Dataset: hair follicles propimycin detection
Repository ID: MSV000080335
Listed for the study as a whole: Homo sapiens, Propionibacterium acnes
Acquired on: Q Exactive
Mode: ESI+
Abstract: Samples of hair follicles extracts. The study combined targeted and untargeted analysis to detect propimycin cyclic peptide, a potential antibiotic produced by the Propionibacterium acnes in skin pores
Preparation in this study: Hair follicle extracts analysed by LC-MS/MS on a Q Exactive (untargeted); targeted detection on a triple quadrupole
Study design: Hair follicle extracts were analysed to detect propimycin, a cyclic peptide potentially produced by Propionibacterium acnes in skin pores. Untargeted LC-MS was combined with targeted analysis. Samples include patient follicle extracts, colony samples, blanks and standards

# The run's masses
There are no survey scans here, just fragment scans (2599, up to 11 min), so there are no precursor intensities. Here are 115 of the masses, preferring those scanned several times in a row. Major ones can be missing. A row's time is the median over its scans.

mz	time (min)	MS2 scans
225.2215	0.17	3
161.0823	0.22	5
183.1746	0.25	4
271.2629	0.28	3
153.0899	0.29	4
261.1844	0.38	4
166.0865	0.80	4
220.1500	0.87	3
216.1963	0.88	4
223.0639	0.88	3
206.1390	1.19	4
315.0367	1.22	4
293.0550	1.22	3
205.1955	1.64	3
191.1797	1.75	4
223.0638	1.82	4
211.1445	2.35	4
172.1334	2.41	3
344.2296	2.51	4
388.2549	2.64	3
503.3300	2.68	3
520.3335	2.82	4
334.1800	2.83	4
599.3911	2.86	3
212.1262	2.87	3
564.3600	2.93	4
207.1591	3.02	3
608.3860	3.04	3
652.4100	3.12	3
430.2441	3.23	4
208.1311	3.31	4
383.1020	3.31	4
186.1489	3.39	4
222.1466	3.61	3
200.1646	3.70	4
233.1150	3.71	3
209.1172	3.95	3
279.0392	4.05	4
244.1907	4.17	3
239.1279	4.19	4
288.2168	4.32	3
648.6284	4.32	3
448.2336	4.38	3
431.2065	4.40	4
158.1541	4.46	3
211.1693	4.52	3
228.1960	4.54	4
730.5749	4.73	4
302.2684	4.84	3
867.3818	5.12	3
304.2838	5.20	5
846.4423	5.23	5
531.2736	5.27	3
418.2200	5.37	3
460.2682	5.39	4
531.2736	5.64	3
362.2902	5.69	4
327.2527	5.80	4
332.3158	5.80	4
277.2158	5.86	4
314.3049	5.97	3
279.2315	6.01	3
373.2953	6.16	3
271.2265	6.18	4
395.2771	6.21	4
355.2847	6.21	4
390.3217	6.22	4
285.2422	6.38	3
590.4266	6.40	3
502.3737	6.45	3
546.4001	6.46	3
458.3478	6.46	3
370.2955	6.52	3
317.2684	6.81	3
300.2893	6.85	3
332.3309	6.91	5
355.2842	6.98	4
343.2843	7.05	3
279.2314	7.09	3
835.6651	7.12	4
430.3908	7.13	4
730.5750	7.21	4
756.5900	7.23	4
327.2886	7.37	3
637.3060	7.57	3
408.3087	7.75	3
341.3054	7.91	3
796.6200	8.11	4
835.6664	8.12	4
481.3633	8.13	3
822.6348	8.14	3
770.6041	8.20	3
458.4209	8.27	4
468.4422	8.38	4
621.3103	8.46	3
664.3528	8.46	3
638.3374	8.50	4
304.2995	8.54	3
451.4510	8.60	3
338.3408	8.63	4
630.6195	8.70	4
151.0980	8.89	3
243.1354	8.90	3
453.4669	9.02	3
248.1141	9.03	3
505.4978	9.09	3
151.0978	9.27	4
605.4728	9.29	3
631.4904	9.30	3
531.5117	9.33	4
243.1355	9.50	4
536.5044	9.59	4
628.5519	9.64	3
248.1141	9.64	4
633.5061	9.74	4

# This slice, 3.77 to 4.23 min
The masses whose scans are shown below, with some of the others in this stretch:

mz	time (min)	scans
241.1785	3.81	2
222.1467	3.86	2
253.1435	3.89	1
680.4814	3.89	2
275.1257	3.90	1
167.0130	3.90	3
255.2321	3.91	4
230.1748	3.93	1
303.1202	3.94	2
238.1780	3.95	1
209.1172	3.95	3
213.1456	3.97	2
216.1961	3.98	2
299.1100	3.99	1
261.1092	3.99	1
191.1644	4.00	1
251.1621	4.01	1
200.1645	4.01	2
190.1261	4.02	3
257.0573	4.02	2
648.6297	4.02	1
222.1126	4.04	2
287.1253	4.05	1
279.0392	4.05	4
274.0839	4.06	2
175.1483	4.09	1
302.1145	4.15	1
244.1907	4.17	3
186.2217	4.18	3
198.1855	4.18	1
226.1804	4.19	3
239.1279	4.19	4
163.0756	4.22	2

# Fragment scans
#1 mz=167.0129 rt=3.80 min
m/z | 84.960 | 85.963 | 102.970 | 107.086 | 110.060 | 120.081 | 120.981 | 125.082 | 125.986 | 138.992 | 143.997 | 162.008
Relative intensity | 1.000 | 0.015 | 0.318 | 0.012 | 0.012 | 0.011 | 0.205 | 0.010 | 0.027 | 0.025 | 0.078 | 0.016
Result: Reads as inorganic or metal-containing ion. Estimated probability 0.80.

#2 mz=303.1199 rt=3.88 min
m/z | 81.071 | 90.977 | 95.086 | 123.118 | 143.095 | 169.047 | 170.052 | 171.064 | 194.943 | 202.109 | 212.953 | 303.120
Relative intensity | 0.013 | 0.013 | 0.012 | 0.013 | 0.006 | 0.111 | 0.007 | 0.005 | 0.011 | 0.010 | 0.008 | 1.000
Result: Ion formula probably C15H20NaO5+. Estimated probability 0.76.
Peak formulas, by exact mass: 81.071 = C6H9+; 95.086 = C7H11+; 169.047 = C6H10NaO4+; 303.120 = C15H20NaO5+ (precursor)
Candidates for C15H20O5 [M+Na]+, with the chance of each: C=CCc1ccc(OC2OC(C)C(O)C(O)C2O)cc1 (in silico) 13%; 6-[(4-ethenylphenyl)methoxymethyl]oxane-2,4,5-triol, C=Cc1ccc(COCC2OC(O)CC(O)C2O)cc1 4%; not listed 83%

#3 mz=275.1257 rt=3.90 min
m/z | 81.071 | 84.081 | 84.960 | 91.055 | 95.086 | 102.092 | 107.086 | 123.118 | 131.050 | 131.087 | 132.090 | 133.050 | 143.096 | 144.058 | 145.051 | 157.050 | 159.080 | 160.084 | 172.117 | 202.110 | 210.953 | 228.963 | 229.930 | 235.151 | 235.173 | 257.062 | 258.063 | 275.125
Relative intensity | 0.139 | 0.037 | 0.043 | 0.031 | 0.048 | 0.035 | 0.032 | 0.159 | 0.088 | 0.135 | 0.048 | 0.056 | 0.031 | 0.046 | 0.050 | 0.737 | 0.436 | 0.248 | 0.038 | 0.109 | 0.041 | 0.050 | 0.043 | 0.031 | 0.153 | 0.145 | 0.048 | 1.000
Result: C14H20NaO4+; most likely C14H20O4 as [M+Na]+. No structure assigned. Another ion of the same compound would help confirm this. Estimated probability 0.85.
Peak formulas, by exact mass: 81.071 = C6H9+; 91.055 = C7H7+; 95.086 = C7H11+; 107.086 = C8H11+; 131.050 = C9H7O+; 133.050 = C5H9O4+; 157.050 = C7H9O4+; 159.080 = C11H11O+; 275.125 = C14H20NaO4+ (precursor)

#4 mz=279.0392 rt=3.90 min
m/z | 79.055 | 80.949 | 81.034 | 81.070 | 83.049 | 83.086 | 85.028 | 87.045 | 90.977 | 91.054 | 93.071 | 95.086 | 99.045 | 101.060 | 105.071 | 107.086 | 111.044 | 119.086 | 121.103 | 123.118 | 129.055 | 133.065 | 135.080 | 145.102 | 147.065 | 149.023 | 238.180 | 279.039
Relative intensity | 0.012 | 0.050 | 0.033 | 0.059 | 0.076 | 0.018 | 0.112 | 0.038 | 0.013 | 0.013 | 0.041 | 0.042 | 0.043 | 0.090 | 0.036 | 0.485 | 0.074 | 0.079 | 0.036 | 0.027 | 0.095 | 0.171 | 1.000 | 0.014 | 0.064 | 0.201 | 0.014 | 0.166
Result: Candidate ion formulas, none certain: C12H13ClNaO4+ 0.08. Small ions: 85.028 C4H5O2+, 83.049 C5H7O+.

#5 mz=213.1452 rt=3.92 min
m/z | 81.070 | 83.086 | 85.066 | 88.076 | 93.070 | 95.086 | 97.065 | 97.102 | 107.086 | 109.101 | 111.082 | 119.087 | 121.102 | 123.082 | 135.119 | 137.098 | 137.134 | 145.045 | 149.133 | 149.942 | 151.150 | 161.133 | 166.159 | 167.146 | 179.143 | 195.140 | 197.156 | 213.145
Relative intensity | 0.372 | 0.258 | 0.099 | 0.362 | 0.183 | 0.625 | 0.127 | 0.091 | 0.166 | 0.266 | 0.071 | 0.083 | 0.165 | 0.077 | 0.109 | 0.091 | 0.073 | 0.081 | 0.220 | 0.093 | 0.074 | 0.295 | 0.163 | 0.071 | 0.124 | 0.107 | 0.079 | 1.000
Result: No confident match or formula.

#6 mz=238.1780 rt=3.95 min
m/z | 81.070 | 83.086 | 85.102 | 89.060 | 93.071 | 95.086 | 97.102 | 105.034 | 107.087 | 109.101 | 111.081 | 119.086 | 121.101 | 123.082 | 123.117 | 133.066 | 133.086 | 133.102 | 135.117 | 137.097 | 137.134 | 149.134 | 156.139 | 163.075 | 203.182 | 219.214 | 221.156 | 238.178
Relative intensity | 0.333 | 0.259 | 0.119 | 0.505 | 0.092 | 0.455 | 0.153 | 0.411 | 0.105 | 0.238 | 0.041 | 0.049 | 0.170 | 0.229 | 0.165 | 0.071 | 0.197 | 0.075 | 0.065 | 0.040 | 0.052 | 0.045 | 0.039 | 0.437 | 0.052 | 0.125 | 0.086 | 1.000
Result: C12H25NNaO2+; most likely C12H25NO2 as [M+Na]+. No structure assigned. Another ion of the same compound would help confirm this. Estimated probability 0.83.
Peak formulas, by exact mass: 81.070 = C6H9+; 83.086 = C6H11+; 85.102 = C6H13+; 93.071 = C7H9+; 95.086 = C7H11+; 97.102 = C7H13+; 109.101 = C8H13+; 111.081 = C7H11O+; 119.086 = C9H11+; 133.102 = C10H13+; 238.178 = C12H25NNaO2+ (precursor)

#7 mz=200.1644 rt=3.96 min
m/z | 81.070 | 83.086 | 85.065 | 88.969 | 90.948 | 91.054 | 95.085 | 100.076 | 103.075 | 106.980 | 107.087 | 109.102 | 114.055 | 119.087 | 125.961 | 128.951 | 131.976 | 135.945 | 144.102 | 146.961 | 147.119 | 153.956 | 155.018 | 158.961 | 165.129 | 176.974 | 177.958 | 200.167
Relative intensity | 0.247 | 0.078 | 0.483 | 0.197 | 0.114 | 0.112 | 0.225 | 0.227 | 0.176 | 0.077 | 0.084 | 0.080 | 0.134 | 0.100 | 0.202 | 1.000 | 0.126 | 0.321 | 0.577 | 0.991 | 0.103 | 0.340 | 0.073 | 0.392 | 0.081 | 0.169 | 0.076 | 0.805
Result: Losses from the precursor: C4H8 to 144.102. Small ions: 114.055 C5H8NO2+, 95.085 C7H11+, 83.086 C6H11+, 81.070 C6H9+.

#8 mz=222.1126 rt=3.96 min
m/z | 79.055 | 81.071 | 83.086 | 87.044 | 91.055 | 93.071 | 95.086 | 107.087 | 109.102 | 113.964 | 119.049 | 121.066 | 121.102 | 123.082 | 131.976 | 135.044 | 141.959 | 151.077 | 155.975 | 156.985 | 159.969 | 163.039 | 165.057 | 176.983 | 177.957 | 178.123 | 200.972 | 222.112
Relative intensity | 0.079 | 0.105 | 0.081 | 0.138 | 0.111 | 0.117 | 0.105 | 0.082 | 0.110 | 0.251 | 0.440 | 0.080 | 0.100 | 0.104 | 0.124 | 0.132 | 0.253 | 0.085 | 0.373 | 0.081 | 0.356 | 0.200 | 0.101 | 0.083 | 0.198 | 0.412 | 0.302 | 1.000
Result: Ion formula probably C12H16NO3+.

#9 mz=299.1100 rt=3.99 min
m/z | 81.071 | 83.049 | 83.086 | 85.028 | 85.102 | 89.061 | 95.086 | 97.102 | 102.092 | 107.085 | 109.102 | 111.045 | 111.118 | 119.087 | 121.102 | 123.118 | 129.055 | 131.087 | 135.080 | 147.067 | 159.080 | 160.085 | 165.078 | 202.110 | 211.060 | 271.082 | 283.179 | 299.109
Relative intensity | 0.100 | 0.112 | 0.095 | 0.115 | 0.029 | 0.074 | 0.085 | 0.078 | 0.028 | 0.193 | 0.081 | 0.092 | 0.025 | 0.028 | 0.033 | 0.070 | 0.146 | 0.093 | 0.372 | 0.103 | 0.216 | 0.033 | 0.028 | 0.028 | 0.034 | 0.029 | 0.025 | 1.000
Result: C12H20NaO7+; most likely C12H20O7 as [M+Na]+. No structure assigned. A better scan would help confirm this. Estimated probability 0.75.
Peak formulas, by exact mass: 81.071 = C6H9+; 83.049 = C5H7O+; 83.086 = C6H11+; 85.028 = C4H5O2+; 85.102 = C6H13+; 89.061 = C4H9O2+; 95.086 = C7H11+; 97.102 = C7H13+; 107.085 = C8H11+; 111.118 = C8H15+; 129.055 = C6H9O3+; 135.080 = C9H11O+; 159.080 = C11H11O+; 211.060 = C10H11O5+; 299.109 = C12H20NaO7+ (precursor)
Candidates for C12H20O7 [M+Na]+, with the chance of each: 3R-[3R-(3R-Hydroxybutyryloxy)-butyryloxy)buteric acid, CC(O)CC(=O)OC(C)CC(=O)OC(C)CC(=O)O 35%; not listed 65%

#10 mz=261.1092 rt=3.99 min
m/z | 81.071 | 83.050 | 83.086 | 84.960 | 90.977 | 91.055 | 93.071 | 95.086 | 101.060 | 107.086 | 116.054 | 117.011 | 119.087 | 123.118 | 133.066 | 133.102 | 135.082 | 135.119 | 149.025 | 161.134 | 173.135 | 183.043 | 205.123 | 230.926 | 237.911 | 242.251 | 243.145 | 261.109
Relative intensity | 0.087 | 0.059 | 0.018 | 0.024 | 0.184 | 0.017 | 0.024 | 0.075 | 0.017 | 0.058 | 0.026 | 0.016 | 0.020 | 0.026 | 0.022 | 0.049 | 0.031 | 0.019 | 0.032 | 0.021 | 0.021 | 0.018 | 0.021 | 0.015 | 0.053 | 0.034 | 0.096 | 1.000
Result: Ion formula probably C13H18NaO4+. Another ion of the same compound would help confirm this.

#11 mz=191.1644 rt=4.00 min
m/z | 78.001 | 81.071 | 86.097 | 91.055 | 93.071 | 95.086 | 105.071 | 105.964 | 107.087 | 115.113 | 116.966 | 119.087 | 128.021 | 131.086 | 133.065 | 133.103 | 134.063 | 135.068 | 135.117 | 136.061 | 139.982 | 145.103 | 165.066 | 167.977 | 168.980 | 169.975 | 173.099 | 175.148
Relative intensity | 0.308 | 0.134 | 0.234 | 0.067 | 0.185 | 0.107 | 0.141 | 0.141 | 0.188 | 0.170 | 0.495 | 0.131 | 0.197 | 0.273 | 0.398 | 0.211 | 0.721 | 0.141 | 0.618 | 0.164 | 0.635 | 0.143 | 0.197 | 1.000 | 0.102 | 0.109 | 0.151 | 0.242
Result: No confident match or formula.

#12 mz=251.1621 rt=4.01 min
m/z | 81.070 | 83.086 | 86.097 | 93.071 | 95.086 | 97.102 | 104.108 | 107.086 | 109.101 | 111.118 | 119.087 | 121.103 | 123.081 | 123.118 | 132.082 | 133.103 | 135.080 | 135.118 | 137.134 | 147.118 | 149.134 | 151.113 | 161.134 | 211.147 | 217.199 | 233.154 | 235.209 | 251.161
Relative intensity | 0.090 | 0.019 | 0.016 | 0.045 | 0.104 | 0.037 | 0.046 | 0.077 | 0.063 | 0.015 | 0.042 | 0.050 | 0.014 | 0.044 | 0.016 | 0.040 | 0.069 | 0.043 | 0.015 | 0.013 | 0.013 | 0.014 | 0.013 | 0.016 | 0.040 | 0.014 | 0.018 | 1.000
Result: Small ions: 111.118 C8H15+, 109.101 C8H13+, 104.108 C5H14NO+, 95.086 C7H11+, 86.097 C5H12N+, 83.086 C6H11+, 81.070 C6H9+. Often a marker: 104.108 (choline), 86.097 (leucine or isoleucine immonium); isomers are possible.

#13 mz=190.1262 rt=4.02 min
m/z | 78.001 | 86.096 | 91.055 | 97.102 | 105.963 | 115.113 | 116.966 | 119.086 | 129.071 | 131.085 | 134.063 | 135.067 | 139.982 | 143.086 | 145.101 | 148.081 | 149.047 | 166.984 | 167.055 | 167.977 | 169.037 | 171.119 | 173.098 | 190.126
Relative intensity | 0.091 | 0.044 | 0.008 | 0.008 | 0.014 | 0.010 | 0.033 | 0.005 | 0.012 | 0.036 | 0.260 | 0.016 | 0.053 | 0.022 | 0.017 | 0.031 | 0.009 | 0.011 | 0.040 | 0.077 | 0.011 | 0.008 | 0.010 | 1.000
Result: Ion formula probably C9H20NOS+. Estimated probability 0.78.
Peak formulas, by exact mass: 78.001 = CH4NOS+; 86.096 = C5H12N+; 134.063 = C5H12NOS+ (loss of C4H8); 190.126 = C9H20NOS+ (precursor)

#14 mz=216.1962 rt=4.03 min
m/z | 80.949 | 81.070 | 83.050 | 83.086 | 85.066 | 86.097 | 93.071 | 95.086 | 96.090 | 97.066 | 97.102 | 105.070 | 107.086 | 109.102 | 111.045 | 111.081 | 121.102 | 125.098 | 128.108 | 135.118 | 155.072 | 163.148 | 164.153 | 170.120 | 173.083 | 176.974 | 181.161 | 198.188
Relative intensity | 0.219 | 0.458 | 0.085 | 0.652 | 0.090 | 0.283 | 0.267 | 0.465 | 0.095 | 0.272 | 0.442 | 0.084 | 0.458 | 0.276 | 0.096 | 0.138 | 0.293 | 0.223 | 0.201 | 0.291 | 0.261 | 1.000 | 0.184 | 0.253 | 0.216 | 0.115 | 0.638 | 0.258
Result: Comes out with scan 6, and the two masses fit one molecule, C12H25NO2, as [M+Na]+ there and [M+H]+ here. So this ion is probably C12H26NO2+.
Peak formulas, by exact mass: 81.070 = C6H9+; 83.050 = C5H7O+; 83.086 = C6H11+; 85.066 = C5H9O+; 86.097 = C5H12N+; 93.071 = C7H9+; 95.086 = C7H11+; 97.102 = C7H13+; 105.070 = C8H9+; 107.086 = C8H11+; 111.081 = C7H11O+; 163.148 = C12H19+ (loss of 2 H2O + NH3)
Candidates for C12H25NO2 [M+H]+, with the chance of each: 12-hydroxydodecanamide, NC(=O)CCCCCCCCCCCO 15%; 12-Aminododecanoic acid, NCCCCCCCCCCCC(=O)O 4%; not listed 81%

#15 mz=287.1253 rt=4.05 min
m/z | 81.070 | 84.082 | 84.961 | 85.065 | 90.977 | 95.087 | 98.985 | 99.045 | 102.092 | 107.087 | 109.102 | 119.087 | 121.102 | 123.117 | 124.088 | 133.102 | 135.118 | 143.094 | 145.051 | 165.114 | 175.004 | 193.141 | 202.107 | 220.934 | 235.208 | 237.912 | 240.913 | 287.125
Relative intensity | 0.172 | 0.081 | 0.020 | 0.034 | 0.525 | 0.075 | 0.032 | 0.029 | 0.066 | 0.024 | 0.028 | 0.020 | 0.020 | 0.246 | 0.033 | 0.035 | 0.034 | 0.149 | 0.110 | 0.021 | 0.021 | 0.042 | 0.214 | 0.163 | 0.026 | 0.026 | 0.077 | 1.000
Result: Small ions: 133.102 C10H13+, 102.092 C5H12NO+, 99.045 C5H7O2+, 95.087 C7H11+, 85.065 C5H9O+, 84.082 C5H10N+, 81.070 C6H9+. Often a marker: 84.082 (lysine or pipecolate immonium); isomers are possible.

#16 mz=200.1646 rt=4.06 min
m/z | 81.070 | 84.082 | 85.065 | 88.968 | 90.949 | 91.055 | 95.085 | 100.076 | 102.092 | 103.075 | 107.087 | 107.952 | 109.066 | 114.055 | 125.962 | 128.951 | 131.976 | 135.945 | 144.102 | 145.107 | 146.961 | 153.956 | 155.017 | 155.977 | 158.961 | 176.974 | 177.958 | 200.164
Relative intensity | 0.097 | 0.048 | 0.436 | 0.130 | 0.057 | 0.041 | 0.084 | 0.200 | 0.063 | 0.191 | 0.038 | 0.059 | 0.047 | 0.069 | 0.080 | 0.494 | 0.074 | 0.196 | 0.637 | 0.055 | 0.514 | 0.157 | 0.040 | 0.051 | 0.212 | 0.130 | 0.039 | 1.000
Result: Ion formula probably C11H22NO2+.

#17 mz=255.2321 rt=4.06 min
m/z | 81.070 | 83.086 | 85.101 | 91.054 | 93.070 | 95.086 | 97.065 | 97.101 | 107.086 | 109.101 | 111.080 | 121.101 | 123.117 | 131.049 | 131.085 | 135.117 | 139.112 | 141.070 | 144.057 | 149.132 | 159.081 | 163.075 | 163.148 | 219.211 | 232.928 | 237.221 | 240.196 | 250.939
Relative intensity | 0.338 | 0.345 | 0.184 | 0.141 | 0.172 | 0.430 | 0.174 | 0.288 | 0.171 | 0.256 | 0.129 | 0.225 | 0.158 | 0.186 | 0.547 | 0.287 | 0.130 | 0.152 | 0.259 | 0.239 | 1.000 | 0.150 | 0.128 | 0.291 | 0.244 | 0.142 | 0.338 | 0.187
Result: The ion is C16H31O2+. Estimated probability 1.00.
Peak formulas, by exact mass: 81.070 = C6H9+; 83.086 = C6H11+; 85.101 = C6H13+; 91.054 = C7H7+; 93.070 = C7H9+; 95.086 = C7H11+; 97.065 = C6H9O+; 97.101 = C7H13+; 107.086 = C8H11+; 109.101 = C8H13+; 111.080 = C7H11O+; 139.112 = C9H15O+; 219.211 = C16H27+ (loss of 2 H2O); 237.221 = C16H29O+ (loss of H2O)

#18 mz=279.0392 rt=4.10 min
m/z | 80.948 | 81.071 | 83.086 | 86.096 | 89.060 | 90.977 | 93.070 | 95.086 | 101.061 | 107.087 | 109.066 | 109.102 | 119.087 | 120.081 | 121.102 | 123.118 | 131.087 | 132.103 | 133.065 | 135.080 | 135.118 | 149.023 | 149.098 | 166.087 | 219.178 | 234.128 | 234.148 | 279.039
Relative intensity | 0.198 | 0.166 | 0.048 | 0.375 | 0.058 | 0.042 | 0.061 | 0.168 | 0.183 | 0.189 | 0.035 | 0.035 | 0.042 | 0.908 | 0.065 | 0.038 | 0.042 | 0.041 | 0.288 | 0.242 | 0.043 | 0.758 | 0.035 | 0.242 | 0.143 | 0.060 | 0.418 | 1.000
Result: Small ions: 89.060 C4H9O2+.

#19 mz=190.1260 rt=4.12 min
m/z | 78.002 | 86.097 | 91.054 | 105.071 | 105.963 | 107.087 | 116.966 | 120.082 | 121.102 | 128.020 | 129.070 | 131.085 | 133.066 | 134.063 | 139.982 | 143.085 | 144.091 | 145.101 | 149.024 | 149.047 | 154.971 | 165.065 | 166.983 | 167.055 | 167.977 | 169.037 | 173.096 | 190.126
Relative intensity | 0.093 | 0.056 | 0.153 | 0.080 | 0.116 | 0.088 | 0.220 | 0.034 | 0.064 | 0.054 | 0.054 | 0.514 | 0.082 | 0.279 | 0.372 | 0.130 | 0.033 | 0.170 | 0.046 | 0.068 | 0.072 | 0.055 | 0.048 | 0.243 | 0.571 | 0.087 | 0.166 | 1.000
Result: Ion formula probably C9H20NOS+. Much of the strong signal is not assigned to this ion.

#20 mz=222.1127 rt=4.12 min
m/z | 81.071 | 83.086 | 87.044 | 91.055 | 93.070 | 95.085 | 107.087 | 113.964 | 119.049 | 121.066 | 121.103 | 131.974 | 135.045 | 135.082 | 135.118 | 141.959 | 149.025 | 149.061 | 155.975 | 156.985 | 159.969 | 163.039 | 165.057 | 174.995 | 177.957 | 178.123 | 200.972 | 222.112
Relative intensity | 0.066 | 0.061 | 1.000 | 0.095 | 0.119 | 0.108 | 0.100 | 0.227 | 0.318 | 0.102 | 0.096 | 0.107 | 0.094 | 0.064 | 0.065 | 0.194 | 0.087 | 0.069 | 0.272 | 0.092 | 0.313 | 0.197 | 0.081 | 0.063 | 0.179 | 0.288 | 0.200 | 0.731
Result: C12H16NO3+; most likely C12H15NO3 as [M+H]+. No structure assigned. A better scan would help confirm this. Estimated probability 0.83.
Peak formulas, by exact mass: 81.071 = C6H9+; 83.086 = C6H11+; 87.044 = C4H7O2+; 91.055 = C7H7+; 93.070 = C7H9+; 95.085 = C7H11+; 119.049 = C8H7O+; 163.039 = C9H7O3+ (loss of C3H9N); 178.123 = C11H16NO+ (loss of CO2); 222.112 = C12H16NO3+ (precursor)

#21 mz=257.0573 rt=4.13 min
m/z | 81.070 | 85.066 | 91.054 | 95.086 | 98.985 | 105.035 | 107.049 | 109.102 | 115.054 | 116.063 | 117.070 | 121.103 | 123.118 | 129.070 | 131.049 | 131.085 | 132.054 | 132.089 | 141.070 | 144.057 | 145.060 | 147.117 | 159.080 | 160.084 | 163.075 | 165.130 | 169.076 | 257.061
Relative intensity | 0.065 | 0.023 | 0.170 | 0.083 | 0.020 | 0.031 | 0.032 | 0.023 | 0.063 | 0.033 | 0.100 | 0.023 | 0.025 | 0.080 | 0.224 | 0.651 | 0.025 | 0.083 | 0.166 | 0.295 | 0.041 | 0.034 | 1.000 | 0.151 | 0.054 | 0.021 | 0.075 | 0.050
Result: Ion formula probably C11H14O5P+. Estimated probability 0.61.
Peak formulas, by exact mass: 81.070 = C6H9+; 91.054 = C7H7+; 95.086 = C7H11+; 115.054 = C9H7+; 117.070 = C9H9+; 129.070 = C10H9+; 131.049 = C9H7O+; 131.085 = C10H11+; 141.070 = C11H9+; 144.057 = C10H8O+•; 159.080 = C11H11O+ (loss of H3PO4); 163.075 = C10H11O2+ (loss of CH3O3P)

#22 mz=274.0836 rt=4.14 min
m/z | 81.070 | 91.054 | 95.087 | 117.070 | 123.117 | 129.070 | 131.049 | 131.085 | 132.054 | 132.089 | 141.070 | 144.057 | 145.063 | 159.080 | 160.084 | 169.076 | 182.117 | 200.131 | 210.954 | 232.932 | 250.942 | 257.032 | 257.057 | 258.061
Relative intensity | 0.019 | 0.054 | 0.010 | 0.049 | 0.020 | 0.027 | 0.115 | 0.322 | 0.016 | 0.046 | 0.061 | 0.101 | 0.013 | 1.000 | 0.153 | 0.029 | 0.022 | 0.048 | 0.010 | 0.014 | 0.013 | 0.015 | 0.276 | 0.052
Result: Ion formula probably C11H17NO5P+. Estimated probability 0.63.
Peak formulas, by exact mass: 91.054 = C7H7+; 117.070 = C9H9+; 131.049 = C9H7O+; 131.085 = C10H11+; 141.070 = C11H9+; 257.057 = C11H14O5P+ (loss of NH3)

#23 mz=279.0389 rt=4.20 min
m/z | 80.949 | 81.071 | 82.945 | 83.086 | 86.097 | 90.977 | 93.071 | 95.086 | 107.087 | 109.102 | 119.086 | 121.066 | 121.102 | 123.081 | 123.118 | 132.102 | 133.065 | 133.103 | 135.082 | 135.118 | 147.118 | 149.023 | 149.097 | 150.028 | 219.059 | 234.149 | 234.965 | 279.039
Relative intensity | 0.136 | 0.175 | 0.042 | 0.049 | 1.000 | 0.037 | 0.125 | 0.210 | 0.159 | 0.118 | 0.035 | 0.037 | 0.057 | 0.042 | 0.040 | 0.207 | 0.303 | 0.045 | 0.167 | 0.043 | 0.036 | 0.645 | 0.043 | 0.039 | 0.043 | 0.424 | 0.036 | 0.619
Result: Unknown.

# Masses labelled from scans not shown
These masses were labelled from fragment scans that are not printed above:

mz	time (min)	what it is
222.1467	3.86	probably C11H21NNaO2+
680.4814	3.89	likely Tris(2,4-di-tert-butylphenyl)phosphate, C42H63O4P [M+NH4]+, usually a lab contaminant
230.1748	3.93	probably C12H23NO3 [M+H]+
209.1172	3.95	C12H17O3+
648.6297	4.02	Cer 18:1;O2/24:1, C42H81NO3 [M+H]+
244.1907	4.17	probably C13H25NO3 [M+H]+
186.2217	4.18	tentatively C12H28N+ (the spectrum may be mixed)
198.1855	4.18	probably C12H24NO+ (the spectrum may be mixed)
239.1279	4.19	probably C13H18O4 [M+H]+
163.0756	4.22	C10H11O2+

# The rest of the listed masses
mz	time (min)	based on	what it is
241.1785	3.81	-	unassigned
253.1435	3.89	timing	probably [M+H]+ of the molecule that gives 275.1257 (C14H20O4)
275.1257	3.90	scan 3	probably C14H20O4 [M+Na]+
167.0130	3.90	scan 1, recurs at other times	probably an inorganic or metal-containing ion (perhaps background, or a peak's tail)
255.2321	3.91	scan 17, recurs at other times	C16H31O2+ (perhaps background, or a peak's tail)
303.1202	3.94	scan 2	tentatively C15H20NaO5+
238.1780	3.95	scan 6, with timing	probably [M+Na]+ of the molecule that gives 216.1961 (C12H25NO2)
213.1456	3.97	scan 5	unassigned
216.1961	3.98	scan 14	probably C12H25NO2 [M+H]+
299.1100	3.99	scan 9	probably C12H20O7 [M+Na]+
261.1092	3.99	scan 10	tentatively C13H18NaO4+
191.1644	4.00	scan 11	unassigned
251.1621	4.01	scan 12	unassigned
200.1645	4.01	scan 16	tentatively C11H22NO2+
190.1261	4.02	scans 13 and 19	tentatively C9H20NOS+
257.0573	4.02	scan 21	tentatively C11H14O5P+
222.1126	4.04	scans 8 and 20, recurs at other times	probably C12H15NO3 [M+H]+ (perhaps background, or a peak's tail)
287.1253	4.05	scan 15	unassigned
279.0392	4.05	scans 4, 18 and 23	unassigned
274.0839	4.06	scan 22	tentatively C11H17NO5P+
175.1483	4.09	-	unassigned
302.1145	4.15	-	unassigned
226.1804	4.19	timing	probably [M+H-H2O]+ of the molecule that gives 244.1907 (C13H25NO3)

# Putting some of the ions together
- At 3.90 min, 2 masses probably come from one molecule, C14H20O4: 275.1257 [M+Na]+ and 253.1435 [M+H]+.
- At 3.98 min, 2 masses probably come from one molecule, C12H25NO2: 216.1961 [M+H]+ and 238.1780 [M+Na]+.
- At 4.17 min, 2 masses probably come from one molecule, C13H25NO3: 244.1907 [M+H]+ and 226.1804 [M+H-H2O]+.